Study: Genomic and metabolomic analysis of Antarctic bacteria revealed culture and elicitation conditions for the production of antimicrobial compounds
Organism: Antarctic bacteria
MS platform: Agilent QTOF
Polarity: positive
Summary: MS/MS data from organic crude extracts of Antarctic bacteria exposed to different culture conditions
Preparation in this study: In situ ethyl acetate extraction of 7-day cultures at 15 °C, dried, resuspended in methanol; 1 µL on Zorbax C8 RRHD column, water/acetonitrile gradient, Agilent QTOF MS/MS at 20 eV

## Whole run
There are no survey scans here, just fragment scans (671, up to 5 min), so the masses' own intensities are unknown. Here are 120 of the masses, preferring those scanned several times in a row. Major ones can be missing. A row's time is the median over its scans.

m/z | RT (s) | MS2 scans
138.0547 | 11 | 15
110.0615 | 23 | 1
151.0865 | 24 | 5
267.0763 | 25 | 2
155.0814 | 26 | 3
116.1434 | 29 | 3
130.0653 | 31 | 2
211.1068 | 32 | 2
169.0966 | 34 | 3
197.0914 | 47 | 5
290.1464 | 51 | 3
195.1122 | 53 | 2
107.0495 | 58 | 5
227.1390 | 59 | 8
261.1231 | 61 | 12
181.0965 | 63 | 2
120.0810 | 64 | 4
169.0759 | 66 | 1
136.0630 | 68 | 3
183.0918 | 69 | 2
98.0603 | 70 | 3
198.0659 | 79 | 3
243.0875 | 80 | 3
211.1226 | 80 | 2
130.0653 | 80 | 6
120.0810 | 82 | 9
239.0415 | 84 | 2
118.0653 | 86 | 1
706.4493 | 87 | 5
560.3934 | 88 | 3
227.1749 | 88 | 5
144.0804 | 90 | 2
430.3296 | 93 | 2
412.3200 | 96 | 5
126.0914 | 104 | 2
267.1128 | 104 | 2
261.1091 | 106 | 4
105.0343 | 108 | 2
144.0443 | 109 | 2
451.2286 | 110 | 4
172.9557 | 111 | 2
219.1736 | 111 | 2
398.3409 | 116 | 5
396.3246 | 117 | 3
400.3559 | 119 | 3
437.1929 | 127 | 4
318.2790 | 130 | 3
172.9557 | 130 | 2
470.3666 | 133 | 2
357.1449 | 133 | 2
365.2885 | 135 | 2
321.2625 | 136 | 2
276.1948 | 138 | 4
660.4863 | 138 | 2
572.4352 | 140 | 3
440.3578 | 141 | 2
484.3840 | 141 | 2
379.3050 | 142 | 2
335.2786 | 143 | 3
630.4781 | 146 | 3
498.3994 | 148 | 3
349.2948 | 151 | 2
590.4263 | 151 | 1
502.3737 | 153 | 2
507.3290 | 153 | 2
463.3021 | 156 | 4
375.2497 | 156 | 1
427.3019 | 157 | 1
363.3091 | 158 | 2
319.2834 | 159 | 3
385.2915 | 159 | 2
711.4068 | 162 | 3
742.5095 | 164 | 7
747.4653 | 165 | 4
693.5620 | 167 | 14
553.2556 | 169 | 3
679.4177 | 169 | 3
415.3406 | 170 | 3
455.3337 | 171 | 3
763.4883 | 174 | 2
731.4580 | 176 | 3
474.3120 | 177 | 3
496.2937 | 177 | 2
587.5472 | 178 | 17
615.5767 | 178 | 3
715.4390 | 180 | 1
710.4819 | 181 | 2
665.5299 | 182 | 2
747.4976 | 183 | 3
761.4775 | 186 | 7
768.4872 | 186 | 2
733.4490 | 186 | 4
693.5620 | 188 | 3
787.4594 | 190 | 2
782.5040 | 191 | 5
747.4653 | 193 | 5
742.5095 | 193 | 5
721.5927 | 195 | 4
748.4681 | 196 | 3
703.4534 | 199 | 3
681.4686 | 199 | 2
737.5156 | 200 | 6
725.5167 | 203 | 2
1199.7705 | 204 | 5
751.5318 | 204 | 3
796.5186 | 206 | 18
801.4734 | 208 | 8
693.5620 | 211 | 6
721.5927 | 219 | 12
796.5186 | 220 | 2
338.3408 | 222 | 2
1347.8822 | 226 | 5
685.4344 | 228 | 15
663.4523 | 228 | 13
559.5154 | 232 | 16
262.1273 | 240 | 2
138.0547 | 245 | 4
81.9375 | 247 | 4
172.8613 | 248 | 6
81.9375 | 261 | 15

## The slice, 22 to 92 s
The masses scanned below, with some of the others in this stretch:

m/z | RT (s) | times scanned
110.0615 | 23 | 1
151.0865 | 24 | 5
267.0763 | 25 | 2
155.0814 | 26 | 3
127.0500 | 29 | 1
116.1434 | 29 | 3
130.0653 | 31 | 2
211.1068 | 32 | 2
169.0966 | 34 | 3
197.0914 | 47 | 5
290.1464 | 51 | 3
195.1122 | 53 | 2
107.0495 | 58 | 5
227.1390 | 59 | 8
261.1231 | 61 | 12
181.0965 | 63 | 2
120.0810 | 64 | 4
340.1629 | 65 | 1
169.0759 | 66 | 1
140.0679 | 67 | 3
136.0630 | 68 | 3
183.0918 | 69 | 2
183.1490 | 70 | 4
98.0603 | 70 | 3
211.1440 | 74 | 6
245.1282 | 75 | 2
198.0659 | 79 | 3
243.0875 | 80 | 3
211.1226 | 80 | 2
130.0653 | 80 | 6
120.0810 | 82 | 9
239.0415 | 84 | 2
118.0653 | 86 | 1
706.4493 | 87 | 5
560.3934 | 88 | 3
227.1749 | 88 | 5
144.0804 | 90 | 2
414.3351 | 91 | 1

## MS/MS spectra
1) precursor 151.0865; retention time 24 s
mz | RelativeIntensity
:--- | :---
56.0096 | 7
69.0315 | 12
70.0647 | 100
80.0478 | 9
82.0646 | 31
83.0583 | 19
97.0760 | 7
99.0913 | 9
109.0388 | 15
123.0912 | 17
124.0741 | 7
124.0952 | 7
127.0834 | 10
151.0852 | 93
Likely formula C8H10N2O ([M+H]+, ion C8H11N2O+).
Assigned peaks: 70.0647 C4H8N+ (C4H3NO lost) | 80.0478 C5H6N+ (C3H5NO lost) | 82.0646 C5H8N+ (C3H3NO lost) | 97.0760 C5H9N2+ (C3H2O lost) | 109.0388 C5H5N2O+ (C3H6 lost) | 123.0912 C7H11N2+ (CO lost) | 124.0741 C7H10NO+ (HCN lost) | 151.0852 C8H11N2O+ (precursor)

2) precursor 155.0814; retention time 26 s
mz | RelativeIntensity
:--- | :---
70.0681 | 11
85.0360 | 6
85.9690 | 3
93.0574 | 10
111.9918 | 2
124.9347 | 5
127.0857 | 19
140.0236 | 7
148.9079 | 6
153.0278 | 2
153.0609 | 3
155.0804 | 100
Tentative composition C7H11N2O2+.

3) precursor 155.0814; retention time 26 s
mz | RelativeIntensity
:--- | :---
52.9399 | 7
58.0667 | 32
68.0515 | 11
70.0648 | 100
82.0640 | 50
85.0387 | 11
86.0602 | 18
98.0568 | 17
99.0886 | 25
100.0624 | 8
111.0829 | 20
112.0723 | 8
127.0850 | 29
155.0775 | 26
The ion is C7H11N2O2+. A better scan would help confirm this.
Possible structures for C7H10N2O2 [M+H]+ (probability): Cyclo-prolylglycine, O=C1NCC(=O)N2CCCC12: 0.24 | 3-prop-2-enylpiperazine-2,5-dione, C=CCC1NC(=O)CNC1=O: 0.04 | 3-propan-2-ylidenepiperazine-2,5-dione, CC(C)=C1NC(=O)CNC1=O: 0.03 | other: 0.69
Assigned peaks: 70.0648 C4H8N+ (C3H3NO2 lost) | 82.0640 C5H8N+ (C2H3NO2 lost) | 85.0387 C3H5N2O+ (C4H6O lost) | 86.0602 C4H8NO+ (C3H3NO lost) | 127.0850 C6H11N2O+ (CO lost)

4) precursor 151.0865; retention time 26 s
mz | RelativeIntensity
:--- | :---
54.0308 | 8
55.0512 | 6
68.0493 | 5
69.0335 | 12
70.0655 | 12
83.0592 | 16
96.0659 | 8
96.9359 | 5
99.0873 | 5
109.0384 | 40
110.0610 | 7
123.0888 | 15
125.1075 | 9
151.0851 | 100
Tentative composition C8H11N2O+.
Possible structures for C8H10N2O [M+H]+ (probability): 3-methyl-6,7-dihydro-5H-imidazo[1,2-a]pyridin-8-one, Cc1cnc2n1CCCC2=O: 0.14 | 1-methyl-6,7-dihydro-5H-imidazo[1,5-a]pyridin-8-one, Cc1ncn2c1C(=O)CCC2: 0.05 | other: 0.81
Assigned peaks: 68.0493 C4H6N+ (C4H5NO lost) | 69.0335 C4H5O+ (C4H6N2 lost) | 70.0655 C4H8N+ (C4H3NO lost) | 83.0592 C4H7N2+ (C4H4O lost) | 109.0384 C5H5N2O+ (C3H6 lost) | 110.0610 C6H8NO+ (C2H3N lost) | 151.0851 C8H11N2O+ (precursor)

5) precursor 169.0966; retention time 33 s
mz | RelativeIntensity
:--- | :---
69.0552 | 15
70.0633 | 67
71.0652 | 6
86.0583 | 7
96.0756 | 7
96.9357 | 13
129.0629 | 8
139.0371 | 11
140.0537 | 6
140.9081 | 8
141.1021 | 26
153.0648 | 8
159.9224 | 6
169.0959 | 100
Likely formula C8H12N2O2 ([M+H]+, ion C8H13N2O2+).
Possible structures for C8H12N2O2 [M+H]+ (probability): Cyclo(-Ala-Pro), CC1N=C(O)C2CCCN2C1=O: 0.34 | O=C1NCCC(=O)N2CCCC12: 0.12 | CC1C(=O)NC(=O)C2CCCN12: 0.07 | other: 0.47
Assigned peaks: 70.0633 C4H8N+ (C4H5NO2 lost) | 86.0583 C4H8NO+ (C4H5NO lost) | 141.1021 C7H13N2O+ (CO lost) | 153.0648 C7H9N2O2+ (CH4 lost) | 169.0959 C8H13N2O2+ (precursor)

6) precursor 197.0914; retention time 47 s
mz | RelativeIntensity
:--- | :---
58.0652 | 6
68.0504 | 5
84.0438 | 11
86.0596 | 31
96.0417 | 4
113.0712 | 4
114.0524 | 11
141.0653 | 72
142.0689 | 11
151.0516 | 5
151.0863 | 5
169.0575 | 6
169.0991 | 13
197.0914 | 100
The ion is C9H13N2O3+.
Possible structures (probability): CC=C1NC(=O)C2CC(O)CN2C1=O as [M+H]+ (in silico): 0.11 | O=C1NC(CCO)C(=O)N2CC(O)CC12 as [M+H-H2O]+: 0.05 | other: 0.84
Assigned peaks: 58.0652 C3H8N+ (C6H5NO3 lost) | 68.0504 C4H6N+ (C5H7NO3 lost) | 84.0438 C4H6NO+ (C5H7NO2 lost) | 86.0596 C4H8NO+ (C5H5NO2 lost) | 113.0712 C5H9N2O+ (C4H4O2 lost) | 141.0653 C6H9N2O2+ (C3H4O lost) | 151.0863 C8H11N2O+ (CH2O2 lost) | 197.0914 C9H13N2O3+ (precursor)

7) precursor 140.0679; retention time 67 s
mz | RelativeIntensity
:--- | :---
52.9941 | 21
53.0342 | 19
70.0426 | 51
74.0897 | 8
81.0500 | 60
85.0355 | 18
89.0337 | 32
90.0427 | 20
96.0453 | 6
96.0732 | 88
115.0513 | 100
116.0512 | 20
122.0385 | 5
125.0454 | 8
Tentative composition C5H11NNaO2+. A better scan would help confirm this. Much of the strong signal is not assigned to this ion.

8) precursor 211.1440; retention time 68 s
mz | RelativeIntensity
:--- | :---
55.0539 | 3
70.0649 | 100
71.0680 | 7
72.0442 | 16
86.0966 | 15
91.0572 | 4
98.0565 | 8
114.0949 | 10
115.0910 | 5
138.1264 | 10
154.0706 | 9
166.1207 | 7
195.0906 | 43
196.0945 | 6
Tentatively Cyclo(proline-leucine), CC(C)CC1NC(=O)C2CCCN2C1=O or a related isomer (C11H18N2O2, [M+H]+).
Assigned peaks: 70.0649 C4H8N+ (C7H11NO2 lost) | 72.0442 C3H6NO+ (C8H13NO lost) | 86.0966 C5H12N+ (C6H7NO2 lost) | 138.1264 C9H16N+ (C2H3NO2 lost) | 166.1207 C10H16NO+ (CH3NO lost)

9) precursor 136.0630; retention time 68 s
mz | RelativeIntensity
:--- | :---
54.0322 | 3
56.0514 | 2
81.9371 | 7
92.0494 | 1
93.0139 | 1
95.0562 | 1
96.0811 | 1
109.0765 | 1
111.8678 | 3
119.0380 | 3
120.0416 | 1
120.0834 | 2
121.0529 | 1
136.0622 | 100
Fragments with one fitting formula: 92.0494 C6H6N+.

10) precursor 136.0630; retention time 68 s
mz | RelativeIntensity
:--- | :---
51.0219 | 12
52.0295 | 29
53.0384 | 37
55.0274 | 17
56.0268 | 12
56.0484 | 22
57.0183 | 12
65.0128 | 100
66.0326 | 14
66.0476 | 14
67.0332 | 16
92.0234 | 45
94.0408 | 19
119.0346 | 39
Fragments with one fitting formula: 56.0484 C3H6N+.

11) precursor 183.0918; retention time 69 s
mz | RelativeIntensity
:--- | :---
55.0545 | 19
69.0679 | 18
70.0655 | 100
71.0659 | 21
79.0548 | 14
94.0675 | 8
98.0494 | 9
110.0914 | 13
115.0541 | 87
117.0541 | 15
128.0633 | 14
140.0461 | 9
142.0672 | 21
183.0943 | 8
The ion is C12H11N2+. A better scan would help confirm this.

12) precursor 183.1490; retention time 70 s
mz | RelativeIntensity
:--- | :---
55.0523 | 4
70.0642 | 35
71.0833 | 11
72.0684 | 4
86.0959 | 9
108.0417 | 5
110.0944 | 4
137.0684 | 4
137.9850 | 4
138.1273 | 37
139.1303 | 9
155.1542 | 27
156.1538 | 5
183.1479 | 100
Likely formula C10H18N2O ([M+H]+, ion C10H19N2O+). Class: Carboxylic acids and derivatives. A better scan would help confirm this.
Assigned peaks: 70.0642 C4H8N+ (C6H11NO lost) | 86.0959 C5H12N+ (C5H7NO lost) | 138.1273 C9H16N+ (CH3NO lost) | 155.1542 C9H19N2+ (CO lost) | 183.1479 C10H19N2O+ (precursor)

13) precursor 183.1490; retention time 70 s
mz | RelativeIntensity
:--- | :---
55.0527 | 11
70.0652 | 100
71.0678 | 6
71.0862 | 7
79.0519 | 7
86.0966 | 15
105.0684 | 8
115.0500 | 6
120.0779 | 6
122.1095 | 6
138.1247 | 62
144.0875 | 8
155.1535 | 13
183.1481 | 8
Tentative composition C10H19N2O+. A better scan would help confirm this.
Assigned peaks: 55.0527 C4H7+ (C6H12N2O lost) | 70.0652 C4H8N+ (C6H11NO lost) | 71.0862 C5H11+ (C5H8N2O lost) | 86.0966 C5H12N+ (C5H7NO lost) | 105.0684 C8H9+ | 155.1535 C9H19N2+ (CO lost) | 183.1481 C10H19N2O+ (precursor)

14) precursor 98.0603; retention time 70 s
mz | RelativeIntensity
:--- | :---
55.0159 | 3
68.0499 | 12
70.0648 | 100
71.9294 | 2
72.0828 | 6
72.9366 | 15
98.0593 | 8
The ion is C5H8NO+.
Assigned peaks: 68.0499 C4H6N+ (CH2O lost) | 70.0648 C4H8N+ (CO lost) | 98.0593 C5H8NO+ (precursor)

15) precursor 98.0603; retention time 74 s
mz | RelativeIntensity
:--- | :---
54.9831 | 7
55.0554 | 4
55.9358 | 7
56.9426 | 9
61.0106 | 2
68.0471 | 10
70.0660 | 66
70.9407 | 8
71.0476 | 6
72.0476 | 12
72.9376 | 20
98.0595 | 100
The ion is C5H8NO+. A better scan would help confirm this.

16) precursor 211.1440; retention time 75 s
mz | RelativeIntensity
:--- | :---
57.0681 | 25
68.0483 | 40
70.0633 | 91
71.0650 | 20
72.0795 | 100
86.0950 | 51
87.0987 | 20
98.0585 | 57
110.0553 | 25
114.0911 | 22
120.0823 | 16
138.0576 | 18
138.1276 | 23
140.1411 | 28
The ion is C11H19N2O2+. Class: Carboxylic acids and derivatives.
Assigned peaks: 57.0681 C4H9+ (C7H10N2O2 lost) | 68.0483 C4H6N+ (C7H13NO2 lost) | 70.0633 C4H8N+ (C7H11NO2 lost) | 72.0795 C4H10N+ (C7H9NO2 lost) | 86.0950 C5H12N+ (C6H7NO2 lost) | 98.0585 C5H8NO+ (C6H11NO lost) | 114.0911 C6H12NO+ (C5H7NO lost) | 138.1276 C9H16N+ (C2H3NO2 lost)

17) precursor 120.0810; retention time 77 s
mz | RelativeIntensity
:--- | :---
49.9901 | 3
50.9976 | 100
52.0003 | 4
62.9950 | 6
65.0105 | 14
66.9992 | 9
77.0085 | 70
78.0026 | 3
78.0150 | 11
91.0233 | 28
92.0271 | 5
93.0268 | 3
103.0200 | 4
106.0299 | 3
Tentative composition C8H10N+. A better scan would help confirm this. Much of the strong signal is not assigned to this ion.

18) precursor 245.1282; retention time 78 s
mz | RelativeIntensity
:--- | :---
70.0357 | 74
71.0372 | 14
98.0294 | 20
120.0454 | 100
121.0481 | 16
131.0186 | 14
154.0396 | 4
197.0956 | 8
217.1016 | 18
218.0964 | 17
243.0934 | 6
Tentative composition C14H17N2O2+. A better scan would help confirm this.

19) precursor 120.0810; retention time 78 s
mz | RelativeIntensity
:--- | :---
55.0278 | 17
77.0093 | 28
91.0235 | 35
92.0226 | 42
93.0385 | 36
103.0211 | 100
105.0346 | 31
Tentative composition C8H10N+. Much of the strong signal is not assigned to this ion.

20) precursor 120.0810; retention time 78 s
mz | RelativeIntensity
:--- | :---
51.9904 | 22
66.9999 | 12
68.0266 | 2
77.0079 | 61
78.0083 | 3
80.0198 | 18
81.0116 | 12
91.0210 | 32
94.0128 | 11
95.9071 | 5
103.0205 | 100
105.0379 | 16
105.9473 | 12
Tentative composition C8H10N+. Much of the strong signal is not assigned to this ion.

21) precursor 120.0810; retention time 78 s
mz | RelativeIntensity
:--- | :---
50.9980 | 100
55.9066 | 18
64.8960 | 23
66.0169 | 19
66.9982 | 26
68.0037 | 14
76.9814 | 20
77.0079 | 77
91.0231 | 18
Tentative composition C8H10N+. A better scan would help confirm this. Much of the strong signal is not assigned to this ion.

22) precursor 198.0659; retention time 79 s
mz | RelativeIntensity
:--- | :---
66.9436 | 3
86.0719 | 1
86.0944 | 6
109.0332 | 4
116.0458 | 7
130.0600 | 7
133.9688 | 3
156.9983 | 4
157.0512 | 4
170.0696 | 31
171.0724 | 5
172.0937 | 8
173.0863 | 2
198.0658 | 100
Tentative composition C11H8N3O+. May be an in-source fragment.

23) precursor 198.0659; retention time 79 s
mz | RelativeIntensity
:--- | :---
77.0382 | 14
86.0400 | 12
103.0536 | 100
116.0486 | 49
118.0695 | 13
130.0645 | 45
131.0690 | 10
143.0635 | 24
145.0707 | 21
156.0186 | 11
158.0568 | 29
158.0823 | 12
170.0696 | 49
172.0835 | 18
The ion is C11H8N3O+. May be an in-source fragment.
Assigned peaks: 77.0382 C6H5+ (C5H3N3O lost) | 103.0536 C8H7+ (C3HN3O lost) | 116.0486 C8H6N+ (C3H2N2O lost) | 130.0645 C9H8N+ (C2N2O lost) | 170.0696 C10H8N3+ (CO lost)

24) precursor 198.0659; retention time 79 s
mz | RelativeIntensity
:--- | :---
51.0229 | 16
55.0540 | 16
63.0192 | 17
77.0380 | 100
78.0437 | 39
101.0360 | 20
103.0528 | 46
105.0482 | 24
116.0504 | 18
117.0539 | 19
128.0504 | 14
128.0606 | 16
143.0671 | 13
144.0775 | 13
Tentative composition C11H8N3O+. May be an in-source fragment.
Assigned peaks: 51.0229 C4H3+ (C7H5N3O lost) | 77.0380 C6H5+ (C5H3N3O lost) | 103.0528 C8H7+ (C3HN3O lost) | 116.0504 C8H6N+ (C3H2N2O lost) | 128.0504 C9H6N+ (C2H2N2O lost)

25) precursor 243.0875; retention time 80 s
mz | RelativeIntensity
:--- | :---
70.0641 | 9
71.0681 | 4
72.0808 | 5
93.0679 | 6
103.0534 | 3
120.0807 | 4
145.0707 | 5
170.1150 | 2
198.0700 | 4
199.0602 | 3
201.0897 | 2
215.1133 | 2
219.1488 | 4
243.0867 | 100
The ion is C12H11N4O2+. A better scan would help confirm this.

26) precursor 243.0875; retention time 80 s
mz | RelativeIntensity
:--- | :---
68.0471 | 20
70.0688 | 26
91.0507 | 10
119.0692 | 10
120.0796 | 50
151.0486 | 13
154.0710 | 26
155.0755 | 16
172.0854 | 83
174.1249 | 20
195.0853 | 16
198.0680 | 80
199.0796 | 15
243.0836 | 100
Precursor loses CH3NO to 198.0680, CH4S to 195.0853. Fragments with one fitting formula: 119.0692 C5H11O3+.

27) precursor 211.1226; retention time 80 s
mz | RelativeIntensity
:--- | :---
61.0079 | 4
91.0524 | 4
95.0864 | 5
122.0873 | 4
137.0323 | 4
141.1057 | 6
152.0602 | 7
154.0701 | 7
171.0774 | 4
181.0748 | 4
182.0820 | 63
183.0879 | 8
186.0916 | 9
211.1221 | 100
[M+H]+ of C14H14N2; best candidate, uncertain: 3-Amino-9-ethylcarbazole, CCn1c2ccccc2c2cc(N)ccc21.
Possible structures for C14H14N2 [M+H]+ (probability): 3-Amino-9-ethylcarbazole, CCn1c2ccccc2c2cc(N)ccc21: 0.53 | 1-propyl-9H-pyrido[3,4-b]indole, CCCc1nccc2c1[nH]c1ccccc12: 0.05 | other: 0.42
Assigned peaks: 91.0524 C7H7+ (C7H8N2 lost) | 95.0864 C7H11+ (C7H4N2 lost) | 181.0748 C12H9N2+ (C2H6 lost) | 211.1221 C14H15N2+ (precursor)

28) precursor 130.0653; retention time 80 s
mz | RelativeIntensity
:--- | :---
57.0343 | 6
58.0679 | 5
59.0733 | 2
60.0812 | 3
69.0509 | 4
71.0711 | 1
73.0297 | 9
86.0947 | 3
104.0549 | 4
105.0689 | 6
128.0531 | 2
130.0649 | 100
The ion is C9H8N+. A better scan would help confirm this.

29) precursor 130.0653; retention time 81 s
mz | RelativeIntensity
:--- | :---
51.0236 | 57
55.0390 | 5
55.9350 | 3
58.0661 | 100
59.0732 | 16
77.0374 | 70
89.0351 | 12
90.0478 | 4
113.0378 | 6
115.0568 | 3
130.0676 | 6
The ion is C9H8N+.

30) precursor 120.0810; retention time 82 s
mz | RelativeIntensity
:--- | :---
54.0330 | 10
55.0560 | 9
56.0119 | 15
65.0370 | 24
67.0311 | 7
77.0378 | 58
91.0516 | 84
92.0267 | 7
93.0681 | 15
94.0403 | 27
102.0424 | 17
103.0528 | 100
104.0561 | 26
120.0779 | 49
The ion is C8H10N+. A better scan would help confirm this.
Assigned peaks: 54.0330 C3H4N+ (C5H6 lost) | 65.0370 C5H5+ (C3H5N lost) | 77.0378 C6H5+ (C2H5N lost) | 93.0681 C7H9+ (HCN lost) | 103.0528 C8H7+ (NH3 lost)

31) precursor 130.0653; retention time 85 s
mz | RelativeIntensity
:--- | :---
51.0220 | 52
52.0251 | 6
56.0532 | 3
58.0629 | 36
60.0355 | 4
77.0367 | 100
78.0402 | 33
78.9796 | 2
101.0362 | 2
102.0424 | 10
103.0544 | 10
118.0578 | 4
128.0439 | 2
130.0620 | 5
The ion is C9H8N+. A better scan would help confirm this.
Assigned peaks: 51.0220 C4H3+ (C5H5N lost) | 77.0367 C6H5+ (C3H3N lost) | 103.0544 C8H7+ (HCN lost)

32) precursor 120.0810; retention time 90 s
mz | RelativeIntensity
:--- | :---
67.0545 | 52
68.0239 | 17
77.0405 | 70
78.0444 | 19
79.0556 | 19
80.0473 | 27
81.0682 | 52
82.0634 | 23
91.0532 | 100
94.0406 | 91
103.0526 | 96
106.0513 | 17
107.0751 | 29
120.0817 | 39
Tentative composition C8H10N+.
Assigned peaks: 67.0545 C5H7+ (C3H3N lost) | 79.0556 C6H7+ (C2H3N lost) | 81.0682 C6H9+ (C2HN lost) | 82.0634 C5H8N+ (C3H2 lost) | 91.0532 C7H7+ (CH3N lost) | 103.0526 C8H7+ (NH3 lost) | 120.0817 C8H10N+ (precursor)

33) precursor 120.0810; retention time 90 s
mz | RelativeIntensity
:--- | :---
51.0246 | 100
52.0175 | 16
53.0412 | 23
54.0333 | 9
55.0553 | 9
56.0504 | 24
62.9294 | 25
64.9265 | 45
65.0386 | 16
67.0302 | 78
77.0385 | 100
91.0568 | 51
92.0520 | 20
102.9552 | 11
The ion is C8H10N+. A better scan would help confirm this. Much of the strong signal is not assigned to this ion.

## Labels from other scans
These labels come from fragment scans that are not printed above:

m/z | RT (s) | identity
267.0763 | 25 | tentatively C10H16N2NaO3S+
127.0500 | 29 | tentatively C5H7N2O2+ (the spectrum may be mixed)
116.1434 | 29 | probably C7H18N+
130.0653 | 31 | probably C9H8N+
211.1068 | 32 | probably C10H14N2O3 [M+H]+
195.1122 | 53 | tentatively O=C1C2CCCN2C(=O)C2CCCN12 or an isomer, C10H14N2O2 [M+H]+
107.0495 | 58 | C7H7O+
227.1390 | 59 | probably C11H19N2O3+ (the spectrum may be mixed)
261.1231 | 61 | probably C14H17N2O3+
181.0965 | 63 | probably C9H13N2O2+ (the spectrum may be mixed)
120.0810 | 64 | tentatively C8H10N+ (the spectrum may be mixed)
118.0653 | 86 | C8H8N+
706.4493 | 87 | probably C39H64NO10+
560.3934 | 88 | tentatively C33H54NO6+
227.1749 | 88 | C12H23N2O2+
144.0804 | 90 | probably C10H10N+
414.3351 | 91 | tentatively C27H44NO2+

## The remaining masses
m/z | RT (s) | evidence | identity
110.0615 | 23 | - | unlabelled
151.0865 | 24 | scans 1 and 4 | probably C8H10N2O [M+H]+
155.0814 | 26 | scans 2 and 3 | tentatively C7H11N2O2+
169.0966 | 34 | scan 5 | probably C8H12N2O2 [M+H]+
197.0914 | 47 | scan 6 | C9H13N2O3+
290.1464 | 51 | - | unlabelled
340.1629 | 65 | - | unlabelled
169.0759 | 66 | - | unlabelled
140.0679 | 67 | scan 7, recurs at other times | tentatively C5H11NNaO2+ (the spectrum may be mixed) (perhaps background, or a peak's tail)
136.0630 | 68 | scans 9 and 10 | unlabelled
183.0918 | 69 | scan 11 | probably C12H11N2+
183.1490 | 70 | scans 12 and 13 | probably C10H18N2O [M+H]+
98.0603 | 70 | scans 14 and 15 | C5H8NO+
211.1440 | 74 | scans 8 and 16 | tentatively Cyclo(proline-leucine) or an isomer, C11H18N2O2 [M+H]+
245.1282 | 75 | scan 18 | tentatively C14H17N2O2+
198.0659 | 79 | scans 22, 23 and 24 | tentatively C11H8N3O+
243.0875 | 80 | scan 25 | probably C12H11N4O2+
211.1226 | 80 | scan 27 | tentatively 3-Amino-9-ethylcarbazole, C14H14N2 [M+H]+, usually a lab contaminant
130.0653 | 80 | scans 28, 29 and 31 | probably C9H8N+
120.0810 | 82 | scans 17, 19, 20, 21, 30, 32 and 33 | tentatively C8H10N+ (the spectrum may be mixed)
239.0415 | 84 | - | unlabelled